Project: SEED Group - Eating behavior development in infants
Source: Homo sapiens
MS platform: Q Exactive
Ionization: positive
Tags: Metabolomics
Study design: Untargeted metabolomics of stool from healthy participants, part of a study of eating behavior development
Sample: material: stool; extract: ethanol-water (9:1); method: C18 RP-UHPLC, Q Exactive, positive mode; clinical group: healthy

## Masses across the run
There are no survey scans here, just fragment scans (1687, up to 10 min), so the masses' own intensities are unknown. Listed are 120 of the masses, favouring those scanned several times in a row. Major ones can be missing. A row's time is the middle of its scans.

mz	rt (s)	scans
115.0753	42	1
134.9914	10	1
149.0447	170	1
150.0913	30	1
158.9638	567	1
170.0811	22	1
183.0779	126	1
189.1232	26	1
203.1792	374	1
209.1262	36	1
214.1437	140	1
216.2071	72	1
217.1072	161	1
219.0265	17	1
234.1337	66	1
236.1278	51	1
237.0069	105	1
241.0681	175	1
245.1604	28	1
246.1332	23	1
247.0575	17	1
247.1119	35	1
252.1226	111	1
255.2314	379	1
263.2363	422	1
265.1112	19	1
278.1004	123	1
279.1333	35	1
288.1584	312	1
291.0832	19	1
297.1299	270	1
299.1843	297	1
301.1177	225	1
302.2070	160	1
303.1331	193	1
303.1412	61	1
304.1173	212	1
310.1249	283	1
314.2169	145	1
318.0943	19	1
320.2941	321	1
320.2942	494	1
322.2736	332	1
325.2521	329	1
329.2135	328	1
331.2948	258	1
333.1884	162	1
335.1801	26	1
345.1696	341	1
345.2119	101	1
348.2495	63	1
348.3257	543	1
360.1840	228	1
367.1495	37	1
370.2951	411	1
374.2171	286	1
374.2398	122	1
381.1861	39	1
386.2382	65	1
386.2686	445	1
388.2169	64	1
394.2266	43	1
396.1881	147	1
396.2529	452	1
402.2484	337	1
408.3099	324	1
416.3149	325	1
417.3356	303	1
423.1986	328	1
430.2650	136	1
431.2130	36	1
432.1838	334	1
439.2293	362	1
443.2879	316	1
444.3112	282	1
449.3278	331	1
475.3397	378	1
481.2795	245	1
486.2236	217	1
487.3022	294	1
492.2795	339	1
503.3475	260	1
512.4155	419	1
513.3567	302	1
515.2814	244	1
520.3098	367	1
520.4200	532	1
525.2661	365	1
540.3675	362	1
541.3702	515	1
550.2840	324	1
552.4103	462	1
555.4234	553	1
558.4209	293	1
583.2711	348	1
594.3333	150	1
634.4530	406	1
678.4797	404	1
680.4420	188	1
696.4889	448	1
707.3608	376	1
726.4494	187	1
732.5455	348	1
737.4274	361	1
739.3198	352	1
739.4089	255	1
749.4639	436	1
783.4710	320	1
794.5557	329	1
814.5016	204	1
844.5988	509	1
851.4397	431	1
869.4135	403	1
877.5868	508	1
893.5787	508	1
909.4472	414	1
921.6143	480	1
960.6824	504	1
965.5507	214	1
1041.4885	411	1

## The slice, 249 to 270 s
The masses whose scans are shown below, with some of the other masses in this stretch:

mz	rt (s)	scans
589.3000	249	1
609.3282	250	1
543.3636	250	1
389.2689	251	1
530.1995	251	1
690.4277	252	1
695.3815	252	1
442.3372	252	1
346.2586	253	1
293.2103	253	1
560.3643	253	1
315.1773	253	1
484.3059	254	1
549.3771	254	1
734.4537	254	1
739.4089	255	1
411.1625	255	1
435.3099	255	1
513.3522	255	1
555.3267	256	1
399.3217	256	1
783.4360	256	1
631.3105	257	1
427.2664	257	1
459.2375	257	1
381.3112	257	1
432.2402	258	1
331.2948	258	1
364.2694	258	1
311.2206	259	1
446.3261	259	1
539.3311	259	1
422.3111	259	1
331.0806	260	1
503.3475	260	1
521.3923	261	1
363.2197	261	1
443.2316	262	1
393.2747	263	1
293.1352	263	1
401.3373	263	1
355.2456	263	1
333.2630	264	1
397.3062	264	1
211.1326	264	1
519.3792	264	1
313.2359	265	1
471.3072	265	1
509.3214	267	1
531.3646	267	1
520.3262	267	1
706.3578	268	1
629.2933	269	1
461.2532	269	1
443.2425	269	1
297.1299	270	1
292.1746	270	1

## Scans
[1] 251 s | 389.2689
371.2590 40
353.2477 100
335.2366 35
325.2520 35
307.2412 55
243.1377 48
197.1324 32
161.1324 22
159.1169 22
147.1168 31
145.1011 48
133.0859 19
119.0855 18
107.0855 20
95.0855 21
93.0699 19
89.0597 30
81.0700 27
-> Tentatively 3-alpha-7-beta-12-keto, CC(CCC(=O)O)C1CCC2C3C(O)CC4CC(O)CCC4(C)C3CC(=O)C12C (C24H38O5, [M+H-H2O]+). Estimated probability 0.70. Class: Steroids and steroid derivatives.
Candidates, with the chance of each:
- 3-alpha-7-beta-12-keto, CC(CCC(=O)O)C1CCC2C3C(O)CC4CC(O)CCC4(C)C3CC(=O)C12C as [M+H-H2O]+ (70%)
- 3alpha-Hydroxy-12-oxo-5beta-chol-8(14)-en-24-oic Acid, CC(CCC(=O)O)C1CCC2=C3CCC4CC(O)CCC4(C)C3CC(=O)C21C as [M+H]+ (9%)
- something else (21%)
Fragment ions:
- 371.2590 = C24H35O3+ (H2O lost)
- 353.2477 = C24H33O2+ (2 H2O lost)
- 335.2366 = C24H31O+ (3 H2O lost)
- 325.2520 = C23H33O+ (CH2O2 + H2O lost)
- 307.2412 = C23H31+
- 243.1377 = C16H19O2+
- 197.1324 = C15H17+
- 161.1324 = C12H17+
- 159.1169 = C12H15+
- 147.1168 = C11H15+
- 145.1011 = C11H13+
- 119.0855 = C9H11+
- 107.0855 = C8H11+
- 95.0855 = C7H11+
- 93.0699 = C7H9+
- 81.0700 = C6H9+

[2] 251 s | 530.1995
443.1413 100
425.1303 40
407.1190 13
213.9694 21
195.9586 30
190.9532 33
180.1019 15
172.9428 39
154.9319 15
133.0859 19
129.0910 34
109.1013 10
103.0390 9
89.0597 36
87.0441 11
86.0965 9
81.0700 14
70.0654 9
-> By mass alone: 133.0859 C6H13O3+, 129.0910 C7H13O2+, 109.1013 C8H13+, 103.0390 C4H7O3+, 89.0597 C4H9O2+, 87.0441 C4H7O2+, 86.0965 C5H12N+, 81.0700 C6H9+, 70.0654 C4H8N+. No formula scored well. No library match.

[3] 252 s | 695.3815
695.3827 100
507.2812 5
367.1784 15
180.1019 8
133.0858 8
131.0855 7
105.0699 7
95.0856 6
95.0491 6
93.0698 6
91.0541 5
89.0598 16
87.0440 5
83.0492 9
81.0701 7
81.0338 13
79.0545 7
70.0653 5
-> By mass alone: 131.0855 C10H11+, 105.0699 C8H9+, 95.0856 C7H11+, 93.0698 C7H9+, 91.0541 C7H7+, 89.0598 C4H9O2+, 87.0440 C4H7O2+, 83.0492 C5H7O+, 81.0701 C6H9+, 81.0338 C5H5O+, 79.0545 C6H7+, 70.0653 C4H8N+. No formula scored well. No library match.

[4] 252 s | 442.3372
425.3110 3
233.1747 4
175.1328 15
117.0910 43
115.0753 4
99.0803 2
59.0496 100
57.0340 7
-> [M+NH4]+ of C21H44O8, probably PPG (7), CC(O)COC(C)COC(C)COC(C)COC(C)COC(C)COC(C)CO. Estimated probability 0.86. Class: Organooxygen compounds.
Candidates for C21H44O8 [M+NH4]+, with the chance of each:
- PPG (7), CC(O)COC(C)COC(C)COC(C)COC(C)COC(C)COC(C)CO (86%)
- CC(O)COCC(C)OCC(C)OCC(C)OCC(C)OCC(C)OCC(C)O (3%)
- something else (11%)
Fragment ions:
- 233.1747 = C12H25O4+
- 175.1328 = C9H19O3+
- 117.0910 = C6H13O2+
- 59.0496 = C3H7O+
- 57.0340 = C3H5O+

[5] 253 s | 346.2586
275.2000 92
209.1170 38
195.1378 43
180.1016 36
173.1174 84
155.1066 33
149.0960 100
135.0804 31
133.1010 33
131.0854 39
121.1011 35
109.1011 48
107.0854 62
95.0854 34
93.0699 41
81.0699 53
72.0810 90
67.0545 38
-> Ion formula probably C18H36NO5+. Estimated probability 0.55.
Fragment ions:
- 275.2000 = C18H27O2+
- 180.1016 = C10H14NO2+
- 173.1174 = C9H17O3+
- 155.1066 = C9H15O2+
- 149.0960 = C10H13O+
- 135.0804 = C9H11O+
- 133.1010 = C10H13+
- 131.0854 = C10H11+
- 121.1011 = C9H13+
- 109.1011 = C8H13+
- 107.0854 = C8H11+
- 95.0854 = C7H11+
- 93.0699 = C7H9+
- 81.0699 = C6H9+
- 67.0545 = C5H7+

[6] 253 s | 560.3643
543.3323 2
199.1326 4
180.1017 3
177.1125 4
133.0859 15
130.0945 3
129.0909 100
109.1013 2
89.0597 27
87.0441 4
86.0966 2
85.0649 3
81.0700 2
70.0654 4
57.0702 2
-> Likely formula C25H50O12 ([M+NH4]+, ion C25H54NO12+). Estimated probability 0.96.
Candidates for C25H50O12 [M+NH4]+, with the chance of each:
- CCC(C)C(=O)OCCOCCOCCOCCOCCOCCOCCOCCOCCOCCO (19%)
- CCCCC(=O)OCCOCCOCCOCCOCCOCCOCCOCCOCCOCCO (in silico) (7%)
- CC(C)CC(=O)OCCOCCOCCOCCOCCOCCOCCOCCOCCOCCO (in silico) (5%)
- something else (69%)
Fragment ions:
- 133.0859 = C6H13O3+
- 129.0909 = C7H13O2+
- 89.0597 = C4H9O2+

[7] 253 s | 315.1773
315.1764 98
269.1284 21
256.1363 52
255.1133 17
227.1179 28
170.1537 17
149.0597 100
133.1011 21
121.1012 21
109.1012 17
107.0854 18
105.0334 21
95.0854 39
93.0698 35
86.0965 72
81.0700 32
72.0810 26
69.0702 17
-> By mass alone: 133.1011 C10H13+, 121.1012 C9H13+, 109.1012 C8H13+, 107.0854 C8H11+, 95.0854 C7H11+, 93.0698 C7H9+, 86.0965 C5H12N+, 81.0700 C6H9+, 72.0810 C4H10N+, 69.0702 C5H9+. No formula scored well. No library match.

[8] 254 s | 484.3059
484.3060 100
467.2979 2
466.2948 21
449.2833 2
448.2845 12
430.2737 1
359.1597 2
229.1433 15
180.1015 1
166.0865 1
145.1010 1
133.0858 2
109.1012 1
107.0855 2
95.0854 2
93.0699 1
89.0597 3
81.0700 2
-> Ion formula probably C29H42NO5+. Estimated probability 0.78.
Fragment ions:
- 484.3060 = precursor
- 466.2948 = C29H40NO4+ (H2O lost)
- 448.2845 = C29H38NO3+ (2 H2O lost)
- 430.2737 = C29H36NO2+ (3 H2O lost)
- 229.1433 = C12H21O4+
- 180.1015 = C10H14NO2+
- 166.0865 = C9H12NO2+
- 145.1010 = C11H13+
- 109.1012 = C8H13+
- 107.0855 = C8H11+
- 95.0854 = C7H11+
- 93.0699 = C7H9+
- 81.0700 = C6H9+

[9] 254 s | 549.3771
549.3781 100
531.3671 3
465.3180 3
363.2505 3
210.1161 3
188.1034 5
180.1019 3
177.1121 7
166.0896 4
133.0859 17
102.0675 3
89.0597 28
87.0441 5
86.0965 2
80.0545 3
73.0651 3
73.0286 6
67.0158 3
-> Ion formula probably C32H53O7+. Estimated probability 0.67.
Fragment ions:
- 549.3781 = precursor
- 531.3671 = C32H51O6+ (H2O lost)
- 87.0441 = C4H7O2+
- 73.0651 = C4H9O+
- 73.0286 = C3H5O2+

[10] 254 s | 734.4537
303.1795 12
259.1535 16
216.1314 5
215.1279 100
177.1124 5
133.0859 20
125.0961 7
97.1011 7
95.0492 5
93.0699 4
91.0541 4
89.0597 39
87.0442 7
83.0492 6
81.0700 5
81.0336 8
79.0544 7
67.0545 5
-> By mass alone: 133.0859 C6H13O3+, 125.0961 C8H13O+, 97.1011 C7H13+, 95.0492 C6H7O+, 89.0597 C4H9O2+, 87.0442 C4H7O2+, 83.0492 C5H7O+, 81.0336 C5H5O+, 79.0544 C6H7+. Candidate ion formulas, none certain: C33H68NO16+, score 0.30. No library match.

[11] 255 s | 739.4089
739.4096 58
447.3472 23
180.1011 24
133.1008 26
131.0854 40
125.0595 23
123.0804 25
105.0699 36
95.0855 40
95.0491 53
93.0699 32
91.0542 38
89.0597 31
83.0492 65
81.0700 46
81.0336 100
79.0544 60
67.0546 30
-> By mass alone: 133.1008 C10H13+, 131.0854 C10H11+, 123.0804 C8H11O+, 105.0699 C8H9+, 95.0855 C7H11+, 93.0699 C7H9+, 91.0542 C7H7+, 89.0597 C4H9O2+, 83.0492 C5H7O+, 81.0700 C6H9+, 81.0336 C5H5O+, 79.0544 C6H7+, 67.0546 C5H7+. No formula scored well. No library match.

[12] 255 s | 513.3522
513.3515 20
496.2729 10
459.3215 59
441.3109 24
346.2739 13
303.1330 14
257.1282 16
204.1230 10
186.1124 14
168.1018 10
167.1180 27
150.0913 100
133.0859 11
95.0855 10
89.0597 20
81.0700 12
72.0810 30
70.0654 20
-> Ion formula probably C27H49N2O7+. Estimated probability 0.57.
Fragment ions:
- 513.3515 = precursor
- 459.3215 = C27H43N2O4+ (3 H2O lost)
- 441.3109 = C27H41N2O3+
- 346.2739 = C22H36NO2+
- 257.1282 = C15H17N2O2+
- 204.1230 = C9H18NO4+
- 186.1124 = C9H16NO3+
- 168.1018 = C9H14NO2+
- 167.1180 = C9H15N2O+
- 150.0913 = C9H12NO+
- 95.0855 = C7H11+
- 81.0700 = C6H9+
- 72.0810 = C4H10N+
- 70.0654 = C4H8N+

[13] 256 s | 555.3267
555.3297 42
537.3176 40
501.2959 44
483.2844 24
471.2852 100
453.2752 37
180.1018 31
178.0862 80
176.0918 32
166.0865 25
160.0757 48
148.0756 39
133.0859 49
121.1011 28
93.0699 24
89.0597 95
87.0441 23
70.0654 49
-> Ion formula probably C28H47N2O9+. Estimated probability 0.80.
Fragment ions:
- 555.3297 = precursor
- 537.3176 = C28H45N2O8+ (H2O lost)
- 501.2959 = C28H41N2O6+ (3 H2O lost)
- 483.2844 = C28H39N2O5+
- 471.2852 = C27H39N2O5+
- 453.2752 = C27H37N2O4+
- 180.1018 = C10H14NO2+
- 178.0862 = C10H12NO2+
- 176.0918 = C7H14NO4+
- 166.0865 = C9H12NO2+
- 160.0757 = C10H10NO+
- 148.0756 = C9H10NO+
- 133.0859 = C6H13O3+
- 121.1011 = C9H13+
- 93.0699 = C7H9+
- 89.0597 = C4H9O2+
- 87.0441 = C4H7O2+
- 70.0654 = C4H8N+

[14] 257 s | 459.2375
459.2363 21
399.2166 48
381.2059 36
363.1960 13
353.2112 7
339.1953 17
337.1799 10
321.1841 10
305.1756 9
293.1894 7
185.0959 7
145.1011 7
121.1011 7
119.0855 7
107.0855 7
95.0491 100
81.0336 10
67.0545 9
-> The ion is C26H35O7+. Estimated probability 1.00.
Fragment ions:
- 459.2363 = precursor
- 399.2166 = C24H31O5+ (C2H4O2 lost)
- 381.2059 = C24H29O4+ (C2H6O3 lost)
- 363.1960 = C24H27O3+
- 353.2112 = C23H29O3+
- 339.1953 = C22H27O3+
- 337.1799 = C22H25O3+
- 321.1841 = C22H25O2+
- 305.1756 = C18H25O4+
- 293.1894 = C21H25O+
- 185.0959 = C13H13O+
- 145.1011 = C11H13+
- 121.1011 = C9H13+
- 119.0855 = C9H11+
- 107.0855 = C8H11+
- 95.0491 = C6H7O+
- 81.0336 = C5H5O+
- 67.0545 = C5H7+

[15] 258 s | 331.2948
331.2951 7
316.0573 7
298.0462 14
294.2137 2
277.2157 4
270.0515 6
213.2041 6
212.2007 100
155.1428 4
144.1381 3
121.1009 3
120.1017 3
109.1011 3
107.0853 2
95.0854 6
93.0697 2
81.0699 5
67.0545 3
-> Likely formula C18H39N2O3 ([M]+, ion C18H39N2O3+). Estimated probability 0.82. Class: Fatty Acyls.
Candidates for C18H39N2O3 [M]+, with the chance of each:
- CCCCCCCCCC(=O)NCCC[N+](C)(C)CC(O)CO (51%)
- something else (49%)
Fragment ions:
- 331.2951 = precursor
- 212.2007 = C13H26NO+
- 95.0854 = C7H11+
- 81.0699 = C6H9+

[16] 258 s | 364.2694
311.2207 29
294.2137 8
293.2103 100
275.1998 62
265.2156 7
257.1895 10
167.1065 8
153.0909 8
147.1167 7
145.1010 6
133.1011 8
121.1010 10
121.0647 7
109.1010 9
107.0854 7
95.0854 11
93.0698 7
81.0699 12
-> Likely formula C18H34O6 ([M+NH4]+, ion C18H38NO6+). Estimated probability 0.98. Class: Fatty Acyls.
Candidates for C18H34O6 [M+NH4]+, with the chance of each:
- Phloionic acid, O=C(O)CCCCCCCC(O)C(O)CCCCCCCC(=O)O (46%)
- something else (54%)
Fragment ions:
- 311.2207 = C18H31O4+ (2 H2O + NH3 lost)
- 293.2103 = C18H29O3+
- 275.1998 = C18H27O2+
- 265.2156 = C17H29O2+
- 167.1065 = C10H15O2+
- 153.0909 = C9H13O2+
- 147.1167 = C11H15+
- 145.1010 = C11H13+
- 133.1011 = C10H13+
- 121.1010 = C9H13+
- 121.0647 = C8H9O+
- 109.1010 = C8H13+
- 107.0854 = C8H11+
- 95.0854 = C7H11+
- 93.0698 = C7H9+
- 81.0699 = C6H9+

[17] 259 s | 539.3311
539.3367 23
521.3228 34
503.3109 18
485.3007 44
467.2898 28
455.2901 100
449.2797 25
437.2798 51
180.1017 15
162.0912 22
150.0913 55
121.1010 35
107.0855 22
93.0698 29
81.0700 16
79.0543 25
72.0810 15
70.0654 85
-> Mass differences fit H2O to 521.3228, 2 H2O to 503.3109, 3 H2O to 485.3007. Candidate ion formulas, none certain: C28H47N2O8+, score 0.73. The first would be C28H46N2O8 as [M+H]+. Assuming C28H47N2O8+: fragment formulas: 521.3228 C28H45N2O7+, 503.3109 C28H43N2O6+, 485.3007 C28H41N2O5+, 467.2898 C28H39N2O4+, 455.2901 C27H39N2O4+, 449.2797 C28H37N2O3+, 437.2798 C27H37N2O3+, 180.1017 C10H14NO2+, 162.0912 C10H12NO+, 150.0913 C9H12NO+, 121.1010 C9H13+, 107.0855 C8H11+, 93.0698 C7H9+, 81.0700 C6H9+, 79.0543 C6H7+, 72.0810 C4H10N+, 70.0654 C4H8N+. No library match.

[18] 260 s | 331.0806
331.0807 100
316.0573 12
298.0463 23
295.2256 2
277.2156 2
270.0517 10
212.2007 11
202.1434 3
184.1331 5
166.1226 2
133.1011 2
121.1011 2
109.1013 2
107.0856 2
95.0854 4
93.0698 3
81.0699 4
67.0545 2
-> The ion is C17H15O7+. Estimated probability 0.99.
Fragment ions:
- 331.0807 = precursor
- 316.0573 = C16H12O7+•
- 298.0463 = C16H10O6+•
- 270.0517 = C15H10O5+•
- 93.0698 = C7H9+
- 81.0699 = C6H9+
- 67.0545 = C5H7+

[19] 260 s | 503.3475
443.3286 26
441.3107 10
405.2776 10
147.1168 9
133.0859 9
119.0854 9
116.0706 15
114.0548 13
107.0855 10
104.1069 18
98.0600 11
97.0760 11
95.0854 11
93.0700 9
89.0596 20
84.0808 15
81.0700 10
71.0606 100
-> Ion formula probably C29H47N2O5+. Estimated probability 0.80.
Fragment ions:
- 443.3286 = C27H43N2O3+ (C2H4O2 lost)
- 441.3107 = C27H41N2O3+ (C2H6O2 lost)
- 405.2776 = C28H37O2+
- 147.1168 = C11H15+
- 119.0854 = C9H11+
- 116.0706 = C5H10NO2+
- 114.0548 = C5H8NO2+
- 107.0855 = C8H11+
- 104.1069 = C5H14NO+
- 98.0600 = C5H8NO+
- 97.0760 = C5H9N2+
- 95.0854 = C7H11+
- 93.0700 = C7H9+
- 84.0808 = C5H10N+
- 81.0700 = C6H9+
- 71.0606 = C3H7N2+

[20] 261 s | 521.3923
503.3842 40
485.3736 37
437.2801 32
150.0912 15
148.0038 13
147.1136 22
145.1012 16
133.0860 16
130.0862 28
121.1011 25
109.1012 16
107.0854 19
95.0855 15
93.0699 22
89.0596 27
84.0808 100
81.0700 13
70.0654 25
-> Ion formula probably C30H53N2O5+. Estimated probability 0.56.
Candidates for C30H52N2O5 [M+H]+, with the chance of each:
- Lys-CDCA, CC(CCC(=O)NC(CCCCN)C(=O)O)C1CCC2C3C(O)CC4CC(O)CCC4(C)C3CCC12C (7%)
- Lys-DCA, CC(CCC(=O)NC(CCCCN)C(=O)O)C1CCC2C3CCC4CC(O)CCC4(C)C3CC(O)C12C (3%)
- something else (90%)
Fragment ions:
- 503.3842 = C30H51N2O4+ (H2O lost)
- 485.3736 = C30H49N2O3+ (2 H2O lost)
- 150.0912 = C9H12NO+
- 147.1136 = C6H15N2O2+
- 145.1012 = C11H13+
- 130.0862 = C6H12NO2+
- 121.1011 = C9H13+
- 109.1012 = C8H13+
- 107.0854 = C8H11+
- 95.0855 = C7H11+
- 93.0699 = C7H9+
- 84.0808 = C5H10N+
- 81.0700 = C6H9+
- 70.0654 = C4H8N+

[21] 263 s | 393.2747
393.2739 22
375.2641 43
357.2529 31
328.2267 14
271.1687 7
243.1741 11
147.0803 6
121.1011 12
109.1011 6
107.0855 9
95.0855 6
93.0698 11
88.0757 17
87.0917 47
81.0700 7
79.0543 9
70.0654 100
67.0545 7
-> Likely formula C22H36N2O4 ([M+H]+, ion C22H37N2O4+). Estimated probability 0.85.
Fragment ions:
- 393.2739 = precursor
- 375.2641 = C22H35N2O3+ (H2O lost)
- 357.2529 = C22H33N2O2+ (2 H2O lost)
- 328.2267 = C21H30NO2+
- 243.1741 = C17H23O+
- 147.0803 = C10H11O+
- 121.1011 = C9H13+
- 109.1011 = C8H13+
- 107.0855 = C8H11+
- 95.0855 = C7H11+
- 93.0698 = C7H9+
- 88.0757 = C4H10NO+
- 87.0917 = C4H11N2+
- 81.0700 = C6H9+
- 79.0543 = C6H7+
- 70.0654 = C4H8N+
- 67.0545 = C5H7+

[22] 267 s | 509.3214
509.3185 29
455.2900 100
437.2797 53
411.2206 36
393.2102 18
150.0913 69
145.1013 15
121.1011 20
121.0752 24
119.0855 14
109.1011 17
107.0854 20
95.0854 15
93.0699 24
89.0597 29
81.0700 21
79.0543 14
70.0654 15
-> Likely formula C27H44N2O7 ([M+H]+, ion C27H45N2O7+). Estimated probability 0.73.
Fragment ions:
- 509.3185 = precursor
- 455.2900 = C27H39N2O4+ (3 H2O lost)
- 437.2797 = C27H37N2O3+
- 150.0913 = C9H12NO+
- 145.1013 = C11H13+
- 121.1011 = C9H13+
- 121.0752 = C7H9N2+
- 119.0855 = C9H11+
- 109.1011 = C8H13+
- 107.0854 = C8H11+
- 95.0854 = C7H11+
- 93.0699 = C7H9+
- 81.0700 = C6H9+
- 79.0543 = C6H7+
- 70.0654 = C4H8N+

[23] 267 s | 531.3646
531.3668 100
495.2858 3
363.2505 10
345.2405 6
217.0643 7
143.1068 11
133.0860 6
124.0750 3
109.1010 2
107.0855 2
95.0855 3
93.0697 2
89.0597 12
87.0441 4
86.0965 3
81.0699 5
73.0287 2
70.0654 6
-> By mass alone: 143.1068 C8H15O2+, 133.0860 C6H13O3+, 109.1010 C8H13+, 107.0855 C8H11+, 95.0855 C7H11+, 93.0697 C7H9+, 89.0597 C4H9O2+, 87.0441 C4H7O2+, 86.0965 C5H12N+, 81.0699 C6H9+, 73.0287 C3H5O2+, 70.0654 C4H8N+. Candidate ion formulas, none certain: C27H51N2O8+, score 0.11. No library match.

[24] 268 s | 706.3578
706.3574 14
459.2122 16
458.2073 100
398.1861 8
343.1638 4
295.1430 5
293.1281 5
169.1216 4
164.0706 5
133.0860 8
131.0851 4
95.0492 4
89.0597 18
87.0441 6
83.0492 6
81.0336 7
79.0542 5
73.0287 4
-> Ion formula probably C41H48N5O6+. Estimated probability 0.51.
Fragment ions:
- 706.3574 = precursor
- 458.2073 = C27H28N3O4+
- 398.1861 = C25H24N3O2+
- 295.1430 = C18H19N2O2+
- 293.1281 = C18H17N2O2+
- 169.1216 = C10H17O2+
- 164.0706 = C9H10NO2+
- 87.0441 = C4H7O2+
- 83.0492 = C5H7O+
- 81.0336 = C5H5O+
- 79.0542 = C6H7+

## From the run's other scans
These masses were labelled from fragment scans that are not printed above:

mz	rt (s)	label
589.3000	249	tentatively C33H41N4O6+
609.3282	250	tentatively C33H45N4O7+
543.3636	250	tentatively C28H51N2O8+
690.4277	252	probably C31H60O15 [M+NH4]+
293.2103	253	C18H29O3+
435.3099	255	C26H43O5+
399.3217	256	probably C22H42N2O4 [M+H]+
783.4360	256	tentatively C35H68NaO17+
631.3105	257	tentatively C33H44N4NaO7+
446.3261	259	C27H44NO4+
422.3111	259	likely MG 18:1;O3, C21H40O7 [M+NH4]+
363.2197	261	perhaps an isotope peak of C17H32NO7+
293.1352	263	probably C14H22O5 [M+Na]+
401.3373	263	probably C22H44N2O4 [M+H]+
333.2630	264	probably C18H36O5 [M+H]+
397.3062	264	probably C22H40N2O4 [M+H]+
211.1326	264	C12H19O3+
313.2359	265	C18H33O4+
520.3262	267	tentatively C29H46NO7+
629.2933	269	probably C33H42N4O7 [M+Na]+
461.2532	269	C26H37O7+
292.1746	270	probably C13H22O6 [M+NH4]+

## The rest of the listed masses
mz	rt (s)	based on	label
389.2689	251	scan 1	tentatively 3-alpha-7-beta-12-keto, C24H38O5 [M+H-H2O]+
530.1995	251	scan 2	unknown
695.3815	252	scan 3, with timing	probably [M+Na]+ of the molecule that gives 690.4277 (C31H60O15)
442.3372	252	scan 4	likely PPG (7), C21H44O8 [M+NH4]+, usually a lab contaminant
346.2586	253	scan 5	tentatively C18H36NO5+
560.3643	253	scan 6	probably C25H50O12 [M+NH4]+
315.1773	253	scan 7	unknown
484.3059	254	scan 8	tentatively C29H42NO5+
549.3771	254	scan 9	tentatively C32H53O7+
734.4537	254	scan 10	unknown
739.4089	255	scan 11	unknown
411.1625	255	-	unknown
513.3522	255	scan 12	tentatively C27H49N2O7+
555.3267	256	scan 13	tentatively C28H47N2O9+
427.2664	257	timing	probably [M+Na]+ of the molecule that gives 422.3111 (likely MG 18:1;O3)
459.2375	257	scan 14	C26H35O7+
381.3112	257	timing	probably [M+H-H2O]+ of the molecule that gives 399.3217 (C22H42N2O4)
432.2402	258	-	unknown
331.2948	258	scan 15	probably C18H39N2O3 [M]+
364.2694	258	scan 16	probably C18H34O6 [M+NH4]+
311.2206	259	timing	probably [M+H-2H2O]+ of the molecule that gives 364.2694 (C18H34O6)
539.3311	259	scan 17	unknown
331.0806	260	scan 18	C17H15O7+
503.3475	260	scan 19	tentatively C29H47N2O5+
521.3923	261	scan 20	tentatively C30H53N2O5+
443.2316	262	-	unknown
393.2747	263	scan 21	probably C22H36N2O4 [M+H]+
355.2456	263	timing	probably [M+Na]+ of the molecule that gives 333.2630 (C18H36O5)
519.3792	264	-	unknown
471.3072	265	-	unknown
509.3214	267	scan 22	probably C27H44N2O7 [M+H]+
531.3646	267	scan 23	unknown
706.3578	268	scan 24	tentatively C41H48N5O6+
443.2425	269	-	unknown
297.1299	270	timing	probably [M+Na]+ of the molecule that gives 292.1746 (C13H22O6)

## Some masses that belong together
- At 252 s, 2 masses probably come from one molecule, C31H60O15: 690.4277 [M+NH4]+ and 695.3815 [M+Na]+.
- At 256 s, 2 masses probably come from one molecule, C22H42N2O4: 399.3217 [M+H]+ and 381.3112 [M+H-H2O]+.
- At 258 s, 2 masses probably come from one molecule, C18H34O6: 364.2694 [M+NH4]+ and 311.2206 [M+H-2H2O]+.
- At 259 s, 2 masses probably come from one molecule, likely MG 18:1;O3 (C21H40O7): 422.3111 [M+NH4]+ and 427.2664 [M+Na]+.
- At 264 s, 2 masses probably come from one molecule, C18H36O5: 333.2630 [M+H]+ and 355.2456 [M+Na]+.
- At 270 s, 2 masses probably come from one molecule, C13H22O6: 292.1746 [M+NH4]+ and 297.1299 [M+Na]+.